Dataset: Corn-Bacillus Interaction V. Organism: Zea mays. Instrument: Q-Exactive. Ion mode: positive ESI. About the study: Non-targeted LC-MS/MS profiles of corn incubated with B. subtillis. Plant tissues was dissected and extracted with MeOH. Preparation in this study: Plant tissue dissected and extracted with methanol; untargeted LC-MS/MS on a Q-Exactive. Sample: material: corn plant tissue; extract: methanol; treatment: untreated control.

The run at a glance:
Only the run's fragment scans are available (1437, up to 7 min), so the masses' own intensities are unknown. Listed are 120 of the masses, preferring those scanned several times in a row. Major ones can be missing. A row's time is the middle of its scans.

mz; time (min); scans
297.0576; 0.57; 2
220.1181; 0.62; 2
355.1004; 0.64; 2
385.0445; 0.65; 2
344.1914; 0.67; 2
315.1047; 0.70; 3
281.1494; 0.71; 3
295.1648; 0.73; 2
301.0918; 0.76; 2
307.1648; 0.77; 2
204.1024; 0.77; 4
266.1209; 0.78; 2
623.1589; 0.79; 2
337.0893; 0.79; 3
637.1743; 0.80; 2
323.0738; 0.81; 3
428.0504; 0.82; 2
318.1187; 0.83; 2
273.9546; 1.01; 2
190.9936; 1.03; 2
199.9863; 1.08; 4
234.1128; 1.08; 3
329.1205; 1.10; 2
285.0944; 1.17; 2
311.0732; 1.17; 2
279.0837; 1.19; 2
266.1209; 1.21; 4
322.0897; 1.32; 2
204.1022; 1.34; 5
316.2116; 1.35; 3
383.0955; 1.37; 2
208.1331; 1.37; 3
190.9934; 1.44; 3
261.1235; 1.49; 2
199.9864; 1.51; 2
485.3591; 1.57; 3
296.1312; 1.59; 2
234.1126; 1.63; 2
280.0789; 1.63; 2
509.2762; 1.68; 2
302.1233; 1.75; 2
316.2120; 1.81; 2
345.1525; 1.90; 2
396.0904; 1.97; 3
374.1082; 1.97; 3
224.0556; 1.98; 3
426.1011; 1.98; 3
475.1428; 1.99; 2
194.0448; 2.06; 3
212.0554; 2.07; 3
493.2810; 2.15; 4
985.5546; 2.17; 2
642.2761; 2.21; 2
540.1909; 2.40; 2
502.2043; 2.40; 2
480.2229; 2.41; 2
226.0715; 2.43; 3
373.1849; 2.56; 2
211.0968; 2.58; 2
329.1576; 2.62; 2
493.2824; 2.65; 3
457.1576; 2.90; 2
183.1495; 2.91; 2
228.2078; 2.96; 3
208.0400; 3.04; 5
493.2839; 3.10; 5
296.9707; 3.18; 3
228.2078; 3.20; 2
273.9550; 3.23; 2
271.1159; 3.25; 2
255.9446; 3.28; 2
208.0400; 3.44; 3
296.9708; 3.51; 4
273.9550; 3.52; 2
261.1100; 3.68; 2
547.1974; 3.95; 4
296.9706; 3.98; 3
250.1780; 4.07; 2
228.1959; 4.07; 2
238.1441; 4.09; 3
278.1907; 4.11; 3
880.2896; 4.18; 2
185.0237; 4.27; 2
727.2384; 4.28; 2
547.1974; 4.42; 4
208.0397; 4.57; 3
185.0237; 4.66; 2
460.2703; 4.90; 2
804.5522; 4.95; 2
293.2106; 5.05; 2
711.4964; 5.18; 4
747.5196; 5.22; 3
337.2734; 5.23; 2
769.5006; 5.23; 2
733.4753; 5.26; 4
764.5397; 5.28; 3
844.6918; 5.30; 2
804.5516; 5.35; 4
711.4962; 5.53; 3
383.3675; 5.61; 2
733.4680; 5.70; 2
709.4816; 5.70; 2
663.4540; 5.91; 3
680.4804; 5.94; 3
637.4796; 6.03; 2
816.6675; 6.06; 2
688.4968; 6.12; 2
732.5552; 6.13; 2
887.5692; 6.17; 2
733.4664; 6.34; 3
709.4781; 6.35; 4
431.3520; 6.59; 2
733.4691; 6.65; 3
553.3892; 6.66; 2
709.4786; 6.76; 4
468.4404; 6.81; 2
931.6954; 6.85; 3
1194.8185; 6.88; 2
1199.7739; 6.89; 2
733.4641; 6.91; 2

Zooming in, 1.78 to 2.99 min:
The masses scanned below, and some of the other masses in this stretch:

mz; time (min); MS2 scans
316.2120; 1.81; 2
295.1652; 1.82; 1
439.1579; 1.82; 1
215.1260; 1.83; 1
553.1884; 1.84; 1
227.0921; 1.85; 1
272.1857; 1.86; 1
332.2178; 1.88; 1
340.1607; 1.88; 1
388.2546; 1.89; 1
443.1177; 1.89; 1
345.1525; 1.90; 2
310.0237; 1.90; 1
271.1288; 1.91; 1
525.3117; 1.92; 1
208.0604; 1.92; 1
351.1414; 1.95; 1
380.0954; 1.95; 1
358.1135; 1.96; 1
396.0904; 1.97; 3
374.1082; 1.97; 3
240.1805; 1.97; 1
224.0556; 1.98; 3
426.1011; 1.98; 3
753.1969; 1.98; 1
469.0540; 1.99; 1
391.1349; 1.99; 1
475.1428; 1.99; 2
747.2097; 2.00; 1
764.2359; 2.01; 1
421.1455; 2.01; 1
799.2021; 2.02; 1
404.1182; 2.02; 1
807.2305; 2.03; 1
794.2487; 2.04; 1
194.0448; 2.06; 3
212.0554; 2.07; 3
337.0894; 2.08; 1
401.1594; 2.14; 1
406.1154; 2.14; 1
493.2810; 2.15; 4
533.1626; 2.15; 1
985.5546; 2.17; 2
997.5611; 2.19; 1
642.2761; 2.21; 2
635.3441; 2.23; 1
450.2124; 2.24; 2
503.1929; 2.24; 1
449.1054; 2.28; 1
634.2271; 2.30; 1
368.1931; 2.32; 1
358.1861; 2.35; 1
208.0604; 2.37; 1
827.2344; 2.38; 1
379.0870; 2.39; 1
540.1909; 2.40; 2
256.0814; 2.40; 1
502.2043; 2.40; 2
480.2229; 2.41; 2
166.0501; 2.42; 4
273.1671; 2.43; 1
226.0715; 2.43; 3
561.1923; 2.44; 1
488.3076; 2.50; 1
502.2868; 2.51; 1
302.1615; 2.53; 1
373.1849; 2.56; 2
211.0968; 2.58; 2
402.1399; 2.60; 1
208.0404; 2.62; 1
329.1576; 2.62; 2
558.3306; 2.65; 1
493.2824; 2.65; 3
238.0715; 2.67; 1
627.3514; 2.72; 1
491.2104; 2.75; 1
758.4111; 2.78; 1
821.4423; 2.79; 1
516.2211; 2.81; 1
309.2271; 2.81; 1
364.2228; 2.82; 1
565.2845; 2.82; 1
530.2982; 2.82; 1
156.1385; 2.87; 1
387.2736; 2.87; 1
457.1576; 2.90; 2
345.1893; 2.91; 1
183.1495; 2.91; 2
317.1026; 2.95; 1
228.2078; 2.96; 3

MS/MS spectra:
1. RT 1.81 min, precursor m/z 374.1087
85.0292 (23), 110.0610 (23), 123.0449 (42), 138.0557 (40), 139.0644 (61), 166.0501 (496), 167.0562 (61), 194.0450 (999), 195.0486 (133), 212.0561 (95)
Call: C15H19NO10, [M+H]+: DIMBOA + O-Hex or an isomer (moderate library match). COc1ccc2c(c1)OC(OC1OC(CO)C(O)C(O)C1O)C(=O)N2O. (Organic oxygen compounds / Organooxygen compounds).
Peaks:
- 212.0561 C9H10NO5+
- 194.0450 C9H8NO4+
- 166.0501 C8H8NO3+
- 138.0557 C7H8NO2+
- 123.0449 C7H7O2+
- 110.0610 C6H8NO+
- 85.0292 C4H5O2+

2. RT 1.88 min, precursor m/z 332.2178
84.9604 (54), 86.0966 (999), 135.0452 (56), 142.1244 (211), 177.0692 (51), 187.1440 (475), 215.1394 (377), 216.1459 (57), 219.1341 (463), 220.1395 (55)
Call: Likely formula C15H29N3O5 ([M+H]+, ion C15H30N3O5+). (p = 0.97). Class: Polypeptides.
Peaks:
- 219.1341 C9H19N2O4+
- 215.1394 C10H19N2O3+
- 187.1440 C9H19N2O2+
- 177.0692 C14H9+
- 86.0966 C5H12N+
Candidates for C15H29N3O5 [M+H]+, with the chance of each:
- Ile-Thr-Val, CCC(C)C(N)C(=O)NC(C(=O)NC(C(=O)O)C(C)C)C(C)O (0.28)
- Leu-Thr-Val, CC(C)CC(N)C(=O)NC(C(=O)NC(C(=O)O)C(C)C)C(C)O (0.18)
- not listed (0.54)

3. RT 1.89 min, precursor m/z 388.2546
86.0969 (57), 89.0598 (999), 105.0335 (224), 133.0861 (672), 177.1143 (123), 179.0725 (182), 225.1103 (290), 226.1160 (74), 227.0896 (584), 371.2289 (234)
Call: [M+NH4]+ of C16H34O9, probably Octaethylene glycol, OCCOCCOCCOCCOCCOCCOCCOCCO. (p = 0.75). Class: Organooxygen compounds.
Peaks:
- 371.2289 C16H35O9+ loss of NH3
- 177.1143 C11H15NO+•
- 133.0861 C6H13O3+ (*CCOCCOCCO)
- 105.0335 C7H5O+
- 89.0598 C4H9O2+ (*CCOCCO)
Candidates for C16H34O9 [M+NH4]+, with the chance of each:
- Octaethylene glycol, OCCOCCOCCOCCOCCOCCOCCOCCO (0.75)
- not listed (0.25)

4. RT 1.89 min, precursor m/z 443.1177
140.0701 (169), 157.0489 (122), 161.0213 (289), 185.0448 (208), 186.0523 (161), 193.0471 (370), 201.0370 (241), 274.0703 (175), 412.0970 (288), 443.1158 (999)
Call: Unknown.

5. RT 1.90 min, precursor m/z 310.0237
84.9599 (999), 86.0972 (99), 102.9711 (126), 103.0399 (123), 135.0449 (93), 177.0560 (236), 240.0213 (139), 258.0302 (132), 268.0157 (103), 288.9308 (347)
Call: Low-mass fragments fit 103.0399 C4H7O3+, 86.0972 C5H12N+.

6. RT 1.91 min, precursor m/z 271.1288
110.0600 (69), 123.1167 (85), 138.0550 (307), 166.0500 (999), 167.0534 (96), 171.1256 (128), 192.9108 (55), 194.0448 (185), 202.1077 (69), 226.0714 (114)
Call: Best ion formula, uncertain: C12H19N2O5+. (p = 0.74).
Peaks:
- 226.0714 C10H12NO5+ loss of C2H7N
- 202.1077 C9H16NO4+ loss of C3H3NO
- 194.0448 C9H8NO4+
- 166.0500 C8H8NO3+
- 138.0550 C7H8NO2+
- 123.1167 C9H15+
- 110.0600 C6H8NO+

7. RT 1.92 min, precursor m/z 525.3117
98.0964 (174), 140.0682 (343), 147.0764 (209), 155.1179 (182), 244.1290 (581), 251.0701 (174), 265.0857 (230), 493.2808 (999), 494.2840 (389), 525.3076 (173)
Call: Likely formula C29H40N4O5 ([M+H]+, ion C29H41N4O5+). A better scan would help confirm this. (p = 0.82).
Peaks:
- 525.3076 precursor
- 493.2808 C28H37N4O4+ loss of CH4O
- 265.0857 C17H13O3+
- 251.0701 C16H11O3+
- 244.1290 C10H18N3O4+
- 155.1179 C8H15N2O+
- 147.0764 C5H11N2O3+
- 98.0964 C6H12N+
Candidates for C29H40N4O5 [M+H]+, with the chance of each:
- COc1cc(C=CC(=O)N(CCCNCCCCNCCCN)C(=O)C=Cc2ccc(O)cc2)ccc1O (0.13)
- COc1cc(C=CC(=O)N2CCCCNCCCNC(c3ccc(O)cc3)CC(=O)NCCC2)ccc1O (in silico) (0.07)
- not listed (0.80)

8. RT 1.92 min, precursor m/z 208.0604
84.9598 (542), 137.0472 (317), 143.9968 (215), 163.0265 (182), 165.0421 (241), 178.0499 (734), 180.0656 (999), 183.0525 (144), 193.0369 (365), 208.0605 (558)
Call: Probably not a sample metabolite as such: calcium adduct ion, CaC4H14N3O4+. (p = 0.82)

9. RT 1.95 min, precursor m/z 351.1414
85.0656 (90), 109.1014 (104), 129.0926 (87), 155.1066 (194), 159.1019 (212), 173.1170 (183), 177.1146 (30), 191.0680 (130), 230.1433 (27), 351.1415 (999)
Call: Best ion formula, uncertain: C16H24NaO7+. (p = 0.64).
Peaks:
- 351.1415 precursor
- 191.0680 C9H12NaO3+
- 173.1170 C9H17O3+
- 159.1019 C8H15O3+
- 155.1066 C9H15O2+
- 109.1014 C8H13+
- 85.0656 C5H9O+

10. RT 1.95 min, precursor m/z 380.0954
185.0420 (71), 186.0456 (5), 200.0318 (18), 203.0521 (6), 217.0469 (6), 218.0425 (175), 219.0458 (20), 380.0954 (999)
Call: Likely HMBOA + O-Hex, COc1ccc2c(c1)OC(OC1OC(CO)C(O)C(O)C1O)C(=O)N2 or a close isomer (C15H19NO9, [M+Na]+). (p = 0.70).
Peaks:
- 380.0954 precursor
- 218.0425 C9H9NNaO4+
- 200.0318 C9H7NNaO3+
- 185.0420 C6H10NaO5+

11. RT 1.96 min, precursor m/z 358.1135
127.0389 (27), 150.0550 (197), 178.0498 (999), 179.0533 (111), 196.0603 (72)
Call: Elutes with scan 10, and together they fit one molecule, C15H19NO9, as [M+Na]+ there and [M+H]+ here. Likely HMBOA + O-Hex, COc1ccc2c(c1)OC(OC1OC(CO)C(O)C(O)C1O)C(=O)N2 or a close isomer (C15H19NO9, [M+H]+). (p = 0.75).
Peaks:
- 196.0603 C9H10NO4+
- 178.0498 C9H8NO3+
- 150.0550 C8H8NO2+

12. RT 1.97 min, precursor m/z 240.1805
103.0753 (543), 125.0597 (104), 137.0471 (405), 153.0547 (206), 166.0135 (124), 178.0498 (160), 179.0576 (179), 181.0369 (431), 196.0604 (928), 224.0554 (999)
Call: Ion formula C10H26NO5+; adduct and structure open. Some main peaks are unassigned, so the spectrum may be mixed.

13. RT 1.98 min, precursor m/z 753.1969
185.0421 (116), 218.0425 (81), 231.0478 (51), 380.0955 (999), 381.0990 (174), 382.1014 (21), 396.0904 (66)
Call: Formula candidates: C35H38NaO17+ 0.16.

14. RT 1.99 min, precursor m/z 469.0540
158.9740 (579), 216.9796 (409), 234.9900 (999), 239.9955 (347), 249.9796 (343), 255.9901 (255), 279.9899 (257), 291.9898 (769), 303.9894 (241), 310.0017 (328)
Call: Likely metal adduct ion. (p = 0.52)

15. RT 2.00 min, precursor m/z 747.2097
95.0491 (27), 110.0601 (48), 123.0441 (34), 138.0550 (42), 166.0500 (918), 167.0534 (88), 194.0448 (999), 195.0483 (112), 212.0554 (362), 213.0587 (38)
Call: Comes out with scan 1, and the two masses fit one molecule, C15H19NO10, as [M+H]+ there and [2M+H]+ here. That would make the ion C30H39N2O20+.
Peaks:
- 212.0554 C9H10NO5+
- 194.0448 C9H8NO4+
- 166.0500 C8H8NO3+
- 138.0550 C7H8NO2+
- 110.0601 C6H8NO+

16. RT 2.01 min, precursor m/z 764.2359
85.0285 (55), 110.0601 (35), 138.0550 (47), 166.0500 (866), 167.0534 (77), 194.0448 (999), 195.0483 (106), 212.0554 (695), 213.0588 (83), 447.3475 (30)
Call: This mass peaks at the same time as that of scan 1, and the two masses fit one molecule, C15H19NO10, as [M+H]+ there and [2M+NH4]+ here. So this ion is probably C30H42N3O20+.
Peaks:
- 212.0554 C9H10NO5+
- 194.0448 C9H8NO4+
- 166.0500 C8H8NO3+
- 138.0550 C7H8NO2+
- 85.0285 C4H5O2+

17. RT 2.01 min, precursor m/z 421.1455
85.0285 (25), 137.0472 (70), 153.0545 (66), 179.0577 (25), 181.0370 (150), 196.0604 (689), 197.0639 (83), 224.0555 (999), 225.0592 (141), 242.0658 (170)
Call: Likely COc1ccc2c(c1OC)OC(OC1OC(CO)C(O)C(O)C1O)C(=O)N2O or a close isomer (C16H21NO11, [M+NH4]+). (p = 0.72). Class: Organooxygen compounds.
Peaks:
- 242.0658 C10H12NO6+
- 224.0555 C10H10NO5+
- 196.0604 C9H10NO4+
- 181.0370 C8H7NO4+•
- 153.0545 C8H9O3+

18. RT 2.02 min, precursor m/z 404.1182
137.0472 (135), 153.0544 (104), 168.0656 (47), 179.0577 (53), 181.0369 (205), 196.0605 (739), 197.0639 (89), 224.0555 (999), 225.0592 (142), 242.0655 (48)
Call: Elutes with scan 17, and together they fit one molecule, C16H21NO11, as [M+NH4]+ there and [M+H]+ here. Tentatively COc1ccc2c(c1OC)OC(OC1OC(CO)C(O)C(O)C1O)C(=O)N2O or a related isomer (C16H21NO11, [M+H]+). (p = 0.58). Class: Organooxygen compounds.
Peaks:
- 242.0655 C10H12NO6+
- 224.0555 C10H10NO5+
- 196.0605 C9H10NO4+
- 181.0369 C8H7NO4+•
- 168.0656 C8H10NO3+
- 153.0544 C8H9O3+
- 137.0472 C7H7NO2+•

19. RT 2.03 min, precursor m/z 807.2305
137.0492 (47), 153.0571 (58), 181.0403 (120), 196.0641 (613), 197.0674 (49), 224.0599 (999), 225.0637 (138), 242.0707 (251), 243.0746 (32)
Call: Elutes with scan 17, and together they fit one molecule, C16H21NO11, as [M+NH4]+ there and [2M+H]+ here. The ion is then C32H43N2O22+.

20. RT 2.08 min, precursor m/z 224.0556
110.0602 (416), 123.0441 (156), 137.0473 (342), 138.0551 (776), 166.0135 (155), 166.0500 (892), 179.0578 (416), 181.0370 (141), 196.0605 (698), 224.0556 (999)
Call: Ion formula C10H10NO5+; adduct and structure open. (p = 0.99).
Peaks:
- 224.0556 precursor
- 196.0605 C9H10NO4+ loss of CO
- 181.0370 C8H7NO4+•
- 179.0578 C9H9NO3+•
- 166.0500 C8H8NO3+ loss of C2H2O2
- 166.0135 C7H4NO4+ loss of C3H6O
- 138.0551 C7H8NO2+ loss of C3H2O3
- 137.0473 C7H7NO2+•
- 123.0441 C7H7O2+
- 110.0602 C6H8NO+

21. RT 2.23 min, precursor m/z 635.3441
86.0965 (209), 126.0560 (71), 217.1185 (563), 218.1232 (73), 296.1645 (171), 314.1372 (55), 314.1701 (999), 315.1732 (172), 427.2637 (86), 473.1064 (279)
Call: Likely formula C30H46N6O9 ([M+H]+, ion C30H47N6O9+). (p = 0.90).
Peaks:
- 427.2637 C18H39N2O9+
- 314.1701 C14H24N3O5+
- 296.1645 C19H22NO2+
- 126.0560 C6H8NO2+
- 86.0965 C5H12N+
Candidates for C30H46N6O9 [M+H]+, with the chance of each:
- CC(C)CC(NC(=O)C1CCCN1C(=O)C1CCC(=O)N1)C(=O)N1CCCC1C(=O)N1CCCC1C(=O)NC(C(=O)O)C(C)O (in silico) (0.13)
- CCC(C)C(NC(=O)C1CCCN1C(=O)C1CCC(=O)N1)C(=O)N1CCCC1C(=O)N1CCCC1C(=O)NC(C(=O)O)C(C)O (in silico) (0.03)
- not listed (0.84)

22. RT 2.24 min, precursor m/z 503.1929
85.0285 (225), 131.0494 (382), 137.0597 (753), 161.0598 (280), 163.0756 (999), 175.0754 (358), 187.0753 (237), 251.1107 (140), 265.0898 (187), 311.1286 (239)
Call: Ion formula C26H31O10+; adduct and structure open. A better scan would help confirm this. (p = 0.95).
Peaks:
- 311.1286 C19H19O4+
- 187.0753 C12H11O2+
- 175.0754 C11H11O2+
- 163.0756 C10H11O2+
- 161.0598 C10H9O2+
- 137.0597 C8H9O2+
- 131.0494 C9H7O+
- 85.0285 C4H5O2+

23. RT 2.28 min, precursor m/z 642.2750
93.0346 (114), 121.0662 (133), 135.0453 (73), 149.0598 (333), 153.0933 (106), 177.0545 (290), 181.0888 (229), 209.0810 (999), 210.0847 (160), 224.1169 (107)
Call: Ion formula C30H44NO14+; adduct and structure open. (p = 0.95).
Peaks:
- 209.0810 C11H13O4+
- 181.0888 C13H11N+•
- 177.0545 C10H9O3+
- 149.0598 C9H9O2+

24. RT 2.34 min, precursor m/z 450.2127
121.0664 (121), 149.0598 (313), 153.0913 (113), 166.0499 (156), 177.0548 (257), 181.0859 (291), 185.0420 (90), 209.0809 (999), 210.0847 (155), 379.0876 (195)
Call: Likely formula C23H28O8 ([M+NH4]+, ion C23H32NO8+). (p = 0.96).
Peaks:
- 209.0809 C11H13O4+
- 181.0859 C10H13O3+
- 177.0548 C10H9O3+
- 166.0499 C8H8NO3+
- 153.0913 C9H13O2+
- 149.0598 C9H9O2+

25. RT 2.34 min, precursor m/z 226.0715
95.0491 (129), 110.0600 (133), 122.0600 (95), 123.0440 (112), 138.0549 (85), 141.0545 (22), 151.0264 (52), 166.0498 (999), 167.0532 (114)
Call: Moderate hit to HDMBOA, COc1ccc2c(c1)OC(O)C(=O)N2OC; C10H11NO5 as [M+H]+. The formula is firmer than the structure. (Benzoxazines).
Peaks:
- 166.0498 C8H8NO3+ loss of C2H4O2
- 138.0549 C7H8NO2+ loss of C3H4O3
- 122.0600 C7H8NO+
- 110.0600 C6H8NO+

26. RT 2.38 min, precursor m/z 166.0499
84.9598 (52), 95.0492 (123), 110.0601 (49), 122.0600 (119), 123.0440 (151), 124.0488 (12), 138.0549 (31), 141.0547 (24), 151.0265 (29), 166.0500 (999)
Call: Level 3: C8H7NO3 | [M+H]+ | Coixol or isomer | COc1ccc2[nH]c(=O)oc2c1. Compound class: Organoheterocyclic compounds > Benzoxazoles.
Peaks:
- 166.0500 precursor
- 151.0265 C7H5NO3+•
- 138.0549 C7H8NO2+ loss of CO
- 123.0440 C7H7O2+ loss of HNCO
- 122.0600 C7H8NO+ loss of CO2
- 110.0601 C6H8NO+ loss of C2O2
- 95.0492 C6H7O+ loss of C2HNO2

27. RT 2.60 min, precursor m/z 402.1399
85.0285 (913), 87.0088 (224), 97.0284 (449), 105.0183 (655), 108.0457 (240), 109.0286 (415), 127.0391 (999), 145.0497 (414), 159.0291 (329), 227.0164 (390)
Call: Likely formula C17H20O10 ([M+NH4]+, ion C17H24NO10+). (p = 0.71).
Peaks:
- 159.0291 C6H7O5+
- 145.0497 C6H9O4+
- 127.0391 C6H7O3+
- 109.0286 C6H5O2+
- 105.0183 C3H5O4+
- 97.0284 C5H5O2+
- 87.0088 C3H3O3+
- 85.0285 C4H5O2+

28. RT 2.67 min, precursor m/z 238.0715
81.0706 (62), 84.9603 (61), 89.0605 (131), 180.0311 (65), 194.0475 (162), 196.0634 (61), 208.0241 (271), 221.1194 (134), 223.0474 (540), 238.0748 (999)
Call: Formula candidates: C11H12NO5+ 0.71. The first would be C11H11NO5 as [M+H]+. Assuming C11H12NO5+: peaks explained: 208.0241 C9H6NO5+, 81.0706 C6H9+.

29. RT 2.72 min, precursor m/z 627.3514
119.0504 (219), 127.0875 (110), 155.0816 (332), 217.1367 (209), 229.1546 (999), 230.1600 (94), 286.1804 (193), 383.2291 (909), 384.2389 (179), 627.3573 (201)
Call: Tentatively Isoleucine, L-prolyl-phenylalanyl-prolylglycyl-prolyl-, CCC(C)C(NC(=O)C1CCCN1C(=O)CNC(=O)C1CCCN1C(=O)C(Cc1ccccc1)NC(=O)C1CCCN1)C(=O)O or a related isomer (C32H46N6O7, [M+H]+). (p = 0.70). Class: Polypeptides.
Peaks:
- 627.3573 precursor
- 383.2291 C18H31N4O5+
- 286.1804 C18H24NO2+
- 229.1546 C11H21N2O3+
- 155.0816 C7H11N2O2+
- 127.0875 C6H11N2O+

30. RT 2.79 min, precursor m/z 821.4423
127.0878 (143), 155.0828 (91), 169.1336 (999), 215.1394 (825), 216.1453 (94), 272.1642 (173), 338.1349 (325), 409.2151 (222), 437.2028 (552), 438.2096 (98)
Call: Likely formula C38H60N8O12 ([M+H]+, ion C38H61N8O12+). (p = 0.90). Class: Polypeptides.
Peaks:
- 272.1642 C17H22NO2+
- 215.1394 C10H19N2O3+
- 169.1336 C9H17N2O+
- 127.0878 C6H11N2O+
Candidates for C38H60N8O12 [M+H]+, with the chance of each:
- CC(C)CC(NC(=O)C(NC(=O)C1CCCN1C(=O)C(CCC(=O)O)NC(=O)C1CCC(=O)N1)C(C)C)C(=O)NCC(=O)N1CCCC1C(=O)NC(C(=O)O)C(C)C (in silico) (0.17)
- not listed (0.83)

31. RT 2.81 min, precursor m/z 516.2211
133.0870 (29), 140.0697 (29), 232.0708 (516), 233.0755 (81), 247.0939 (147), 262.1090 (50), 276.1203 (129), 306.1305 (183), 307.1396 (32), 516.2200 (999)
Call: Likely formula C25H35NO9 ([M+Na]+, ion C25H35NNaO9+). (p = 0.92). Class: Benzene and substituted derivatives.
Peaks:
- 516.2200 precursor
- 307.1396 C13H23O8+
- 306.1305 C14H21NNaO5+
- 276.1203 C13H19NNaO4+
- 262.1090 C14H16NO4+
- 247.0939 C12H16NaO4+
- 232.0708 C11H13NaO4+•
- 140.0697 C7H10NO2+
- 133.0870 C6H13O3+
Candidates for C25H35NO9 [M+Na]+, with the chance of each:
- COc1cc(C(NCCO)C(CO)Oc2c(OC)cc(C=CCO)cc2OC)cc(OC)c1OC (0.44)
- COc1cc(C(C(CO)Oc2c(OC)cc(C=CCO)cc2OC)N(C)CCO)cc(OC)c1O (in silico) (0.04)
- not listed (0.52)

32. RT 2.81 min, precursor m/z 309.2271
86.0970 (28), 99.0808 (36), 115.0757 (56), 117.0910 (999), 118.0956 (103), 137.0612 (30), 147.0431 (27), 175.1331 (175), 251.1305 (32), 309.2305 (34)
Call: Likely formula C15H32O6 ([M+H]+, ion C15H33O6+). (p = 0.96). Class: Organooxygen compounds.
Peaks:
- 309.2305 precursor
- 175.1331 C9H19O3+
- 117.0910 C6H13O2+
- 115.0757 C6H11O2+
Candidates for C15H32O6 [M+H]+, with the chance of each:
- PPG (5), CC(O)COC(C)COC(C)COC(C)COC(C)CO (0.20)
- OCCCOCCCOCCCOCCCOCCCO (0.10)
- CC(O)COCC(C)OC(C)COCC(C)OC(C)CO (0.08)
- CC(O)COC(C)COCC(C)OCC(C)OCC(C)O (0.05)
- CC(O)COCC(C)OCC(C)OCC(C)OCC(C)O (in silico) (0.03)
- not listed (0.54)

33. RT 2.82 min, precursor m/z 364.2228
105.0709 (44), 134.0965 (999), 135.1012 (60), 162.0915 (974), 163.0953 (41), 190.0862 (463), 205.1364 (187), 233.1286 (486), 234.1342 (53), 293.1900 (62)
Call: Likely formula C19H29N3O4 ([M+H]+, ion C19H30N3O4+). (p = 0.98). Class: Carboxylic acids and derivatives.
Peaks:
- 233.1286 C13H17N2O2+
- 190.0862 C11H12NO2+
- 162.0915 C10H12NO+
- 134.0965 C9H12N+
- 105.0709 C8H9+

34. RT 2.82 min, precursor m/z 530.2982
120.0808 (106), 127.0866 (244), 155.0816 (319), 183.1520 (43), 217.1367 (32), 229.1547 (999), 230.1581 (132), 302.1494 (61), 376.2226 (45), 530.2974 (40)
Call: Likely formula C27H39N5O6 ([M+H]+, ion C27H40N5O6+). (p = 0.98). Class: Polypeptides.
Peaks:
- 530.2974 precursor
- 376.2226 C20H30N3O4+
- 302.1494 C16H20N3O3+
- 229.1547 C11H21N2O3+
- 155.0816 C7H11N2O2+
- 127.0866 C6H11N2O+
- 120.0808 C8H10N+
Candidates for C27H39N5O6 [M+H]+, with the chance of each:
- CCC(C)C(NC(=O)C1CCCN1C(=O)C(Cc1ccccc1)NC(=O)C1CCCN1C(=O)CN)C(=O)O (0.49)
- CC(C)CC(NC(=O)C1CCCN1C(=O)C(Cc1ccccc1)NC(=O)C1CCCN1C(=O)CN)C(=O)O (0.21)
- not listed (0.30)

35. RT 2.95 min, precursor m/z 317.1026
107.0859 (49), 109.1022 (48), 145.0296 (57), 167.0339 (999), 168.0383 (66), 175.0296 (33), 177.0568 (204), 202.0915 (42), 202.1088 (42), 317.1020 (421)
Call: Likely formula C17H16O6 ([M+H]+, ion C17H17O6+). A better scan would help confirm this. (p = 0.92).
Peaks:
- 317.1020 precursor
- 167.0339 C8H7O4+
- 107.0859 C8H11+

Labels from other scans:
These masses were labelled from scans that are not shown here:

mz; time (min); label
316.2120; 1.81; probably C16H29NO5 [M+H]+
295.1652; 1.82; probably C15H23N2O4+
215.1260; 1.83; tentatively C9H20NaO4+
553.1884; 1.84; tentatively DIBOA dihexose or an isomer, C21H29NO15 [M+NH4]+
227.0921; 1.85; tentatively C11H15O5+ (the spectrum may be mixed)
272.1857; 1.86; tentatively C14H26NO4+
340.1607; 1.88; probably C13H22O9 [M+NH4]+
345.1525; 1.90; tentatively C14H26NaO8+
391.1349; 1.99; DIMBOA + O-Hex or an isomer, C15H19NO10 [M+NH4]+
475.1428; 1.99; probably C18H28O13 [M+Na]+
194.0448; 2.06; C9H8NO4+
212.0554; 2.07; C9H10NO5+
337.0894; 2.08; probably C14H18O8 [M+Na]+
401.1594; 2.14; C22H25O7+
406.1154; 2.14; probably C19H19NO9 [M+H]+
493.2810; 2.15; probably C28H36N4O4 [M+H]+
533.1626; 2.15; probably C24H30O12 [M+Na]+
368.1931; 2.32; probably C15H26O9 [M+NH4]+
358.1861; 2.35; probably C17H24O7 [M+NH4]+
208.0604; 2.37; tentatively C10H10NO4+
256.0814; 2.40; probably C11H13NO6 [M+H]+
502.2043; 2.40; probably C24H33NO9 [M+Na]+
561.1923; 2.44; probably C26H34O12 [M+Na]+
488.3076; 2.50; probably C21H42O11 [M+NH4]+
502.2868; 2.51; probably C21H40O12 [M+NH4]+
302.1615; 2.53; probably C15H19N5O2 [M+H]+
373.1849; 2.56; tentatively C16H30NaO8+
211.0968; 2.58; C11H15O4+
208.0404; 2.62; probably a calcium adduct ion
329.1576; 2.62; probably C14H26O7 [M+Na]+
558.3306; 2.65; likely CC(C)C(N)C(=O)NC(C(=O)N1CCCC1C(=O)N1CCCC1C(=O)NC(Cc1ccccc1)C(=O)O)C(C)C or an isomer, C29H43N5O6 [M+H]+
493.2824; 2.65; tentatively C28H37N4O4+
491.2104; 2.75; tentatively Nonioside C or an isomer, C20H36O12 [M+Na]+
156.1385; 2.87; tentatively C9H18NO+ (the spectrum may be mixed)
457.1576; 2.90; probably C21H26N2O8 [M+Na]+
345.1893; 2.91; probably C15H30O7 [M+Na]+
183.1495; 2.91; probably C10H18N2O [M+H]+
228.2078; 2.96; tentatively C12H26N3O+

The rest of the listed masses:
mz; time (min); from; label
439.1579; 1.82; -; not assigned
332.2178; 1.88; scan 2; probably C15H29N3O5 [M+H]+
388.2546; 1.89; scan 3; likely Octaethylene glycol, C16H34O9 [M+NH4]+, usually a lab contaminant
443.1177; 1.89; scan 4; not assigned
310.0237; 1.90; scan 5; not assigned
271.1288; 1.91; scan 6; tentatively C12H19N2O5+
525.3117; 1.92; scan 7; probably C29H40N4O5 [M+H]+
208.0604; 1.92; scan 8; probably a calcium adduct ion
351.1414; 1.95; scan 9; tentatively C16H24NaO7+
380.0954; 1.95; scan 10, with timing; probably [M+Na]+ of the molecule that gives 358.1135 (likely HMBOA + O-Hex or an isomer)
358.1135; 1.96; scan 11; likely HMBOA + O-Hex or an isomer, C15H19NO9 [M+H]+
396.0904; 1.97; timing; probably [M+Na]+ of the molecule that gives 391.1349 (DIMBOA + O-Hex or an isomer)
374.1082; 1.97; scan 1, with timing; probably [M+H]+ of the molecule that gives 391.1349 (DIMBOA + O-Hex or an isomer)
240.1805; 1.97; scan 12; probably C10H26NO5+ (the spectrum may be mixed)
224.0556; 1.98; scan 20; C10H10NO5+
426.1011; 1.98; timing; probably [M+Na]+ of the molecule that gives 421.1455 (C16H21NO11)
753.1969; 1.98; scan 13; not assigned
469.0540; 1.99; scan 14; probably a metal adduct ion
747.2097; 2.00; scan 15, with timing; probably [2M+H]+ of the molecule that gives 391.1349 (DIMBOA + O-Hex or an isomer)
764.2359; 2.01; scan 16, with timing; probably [2M+NH4]+ of the molecule that gives 391.1349 (DIMBOA + O-Hex or an isomer)
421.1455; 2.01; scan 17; likely COc1ccc2c(c1OC)OC(OC1OC(CO)C(O)C(O)C1O)C(=O)N2O or an isomer, C16H21NO11 [M+NH4]+
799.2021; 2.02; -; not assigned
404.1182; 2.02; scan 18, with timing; probably [M+H]+ of the molecule that gives 421.1455 (C16H21NO11)
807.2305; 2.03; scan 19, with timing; probably [2M+H]+ of the molecule that gives 421.1455 (C16H21NO11)
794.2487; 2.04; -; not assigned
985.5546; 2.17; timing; probably [2M+H]+ of the molecule that gives 493.2810 (C28H36N4O4)
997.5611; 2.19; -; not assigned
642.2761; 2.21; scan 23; C30H44NO14+
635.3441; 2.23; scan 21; probably C30H46N6O9 [M+H]+
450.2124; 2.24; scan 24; probably C23H28O8 [M+NH4]+
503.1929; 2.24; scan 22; probably C26H31O10+
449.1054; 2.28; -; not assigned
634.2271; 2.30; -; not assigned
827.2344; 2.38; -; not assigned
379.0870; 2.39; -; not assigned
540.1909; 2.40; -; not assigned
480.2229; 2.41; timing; probably [M+H]+ of the molecule that gives 502.2043 (C24H33NO9)
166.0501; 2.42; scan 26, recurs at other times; tentatively Coixol or an isomer, C8H7NO3 [M+H]+ (perhaps background, or a peak's tail)
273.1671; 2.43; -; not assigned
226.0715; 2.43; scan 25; tentatively HDMBOA or an isomer, C10H11NO5 [M+H]+
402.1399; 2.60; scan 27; probably C17H20O10 [M+NH4]+
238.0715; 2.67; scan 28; not assigned
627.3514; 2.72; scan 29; tentatively Isoleucine, L-prolyl-phenylalanyl-prolylglycyl-prolyl- or an isomer, C32H46N6O7 [M+H]+
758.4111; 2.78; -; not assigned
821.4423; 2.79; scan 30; probably C38H60N8O12 [M+H]+
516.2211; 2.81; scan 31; probably C25H35NO9 [M+Na]+
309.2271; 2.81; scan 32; probably C15H32O6 [M+H]+
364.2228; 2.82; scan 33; probably C19H29N3O4 [M+H]+
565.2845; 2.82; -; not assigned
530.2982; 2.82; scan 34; probably C27H39N5O6 [M+H]+
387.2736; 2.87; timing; probably [2M+Na]+ of the molecule that gives 183.1495 (C10H18N2O)
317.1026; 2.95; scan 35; probably C17H16O6 [M+H]+

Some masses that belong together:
- At 1.96 min, 2 masses probably come from one molecule, likely HMBOA + O-Hex or an isomer (C15H19NO9): 358.1135 [M+H]+ and 380.0954 [M+Na]+.
- At 1.99 min, 5 masses probably come from one molecule, DIMBOA + O-Hex or an isomer (C15H19NO10): 391.1349 [M+NH4]+, 374.1082 [M+H]+, 396.0904 [M+Na]+, 747.2097 [2M+H]+ and 764.2359 [2M+NH4]+.
- At 2.01 min, 4 masses probably come from one molecule, likely COc1ccc2c(c1OC)OC(OC1OC(CO)C(O)C(O)C1O)C(=O)N2O or an isomer (C16H21NO11): 421.1455 [M+NH4]+, 404.1182 [M+H]+, 426.1011 [M+Na]+ and 807.2305 [2M+H]+.
- At 2.15 min, 2 masses probably come from one molecule, C28H36N4O4: 493.2810 [M+H]+ and 985.5546 [2M+H]+.
- At 2.40 min, 2 masses probably come from one molecule, C24H33NO9: 502.2043 [M+Na]+ and 480.2229 [M+H]+.
- At 2.91 min, 2 masses probably come from one molecule, C10H18N2O: 183.1495 [M+H]+ and 387.2736 [2M+Na]+.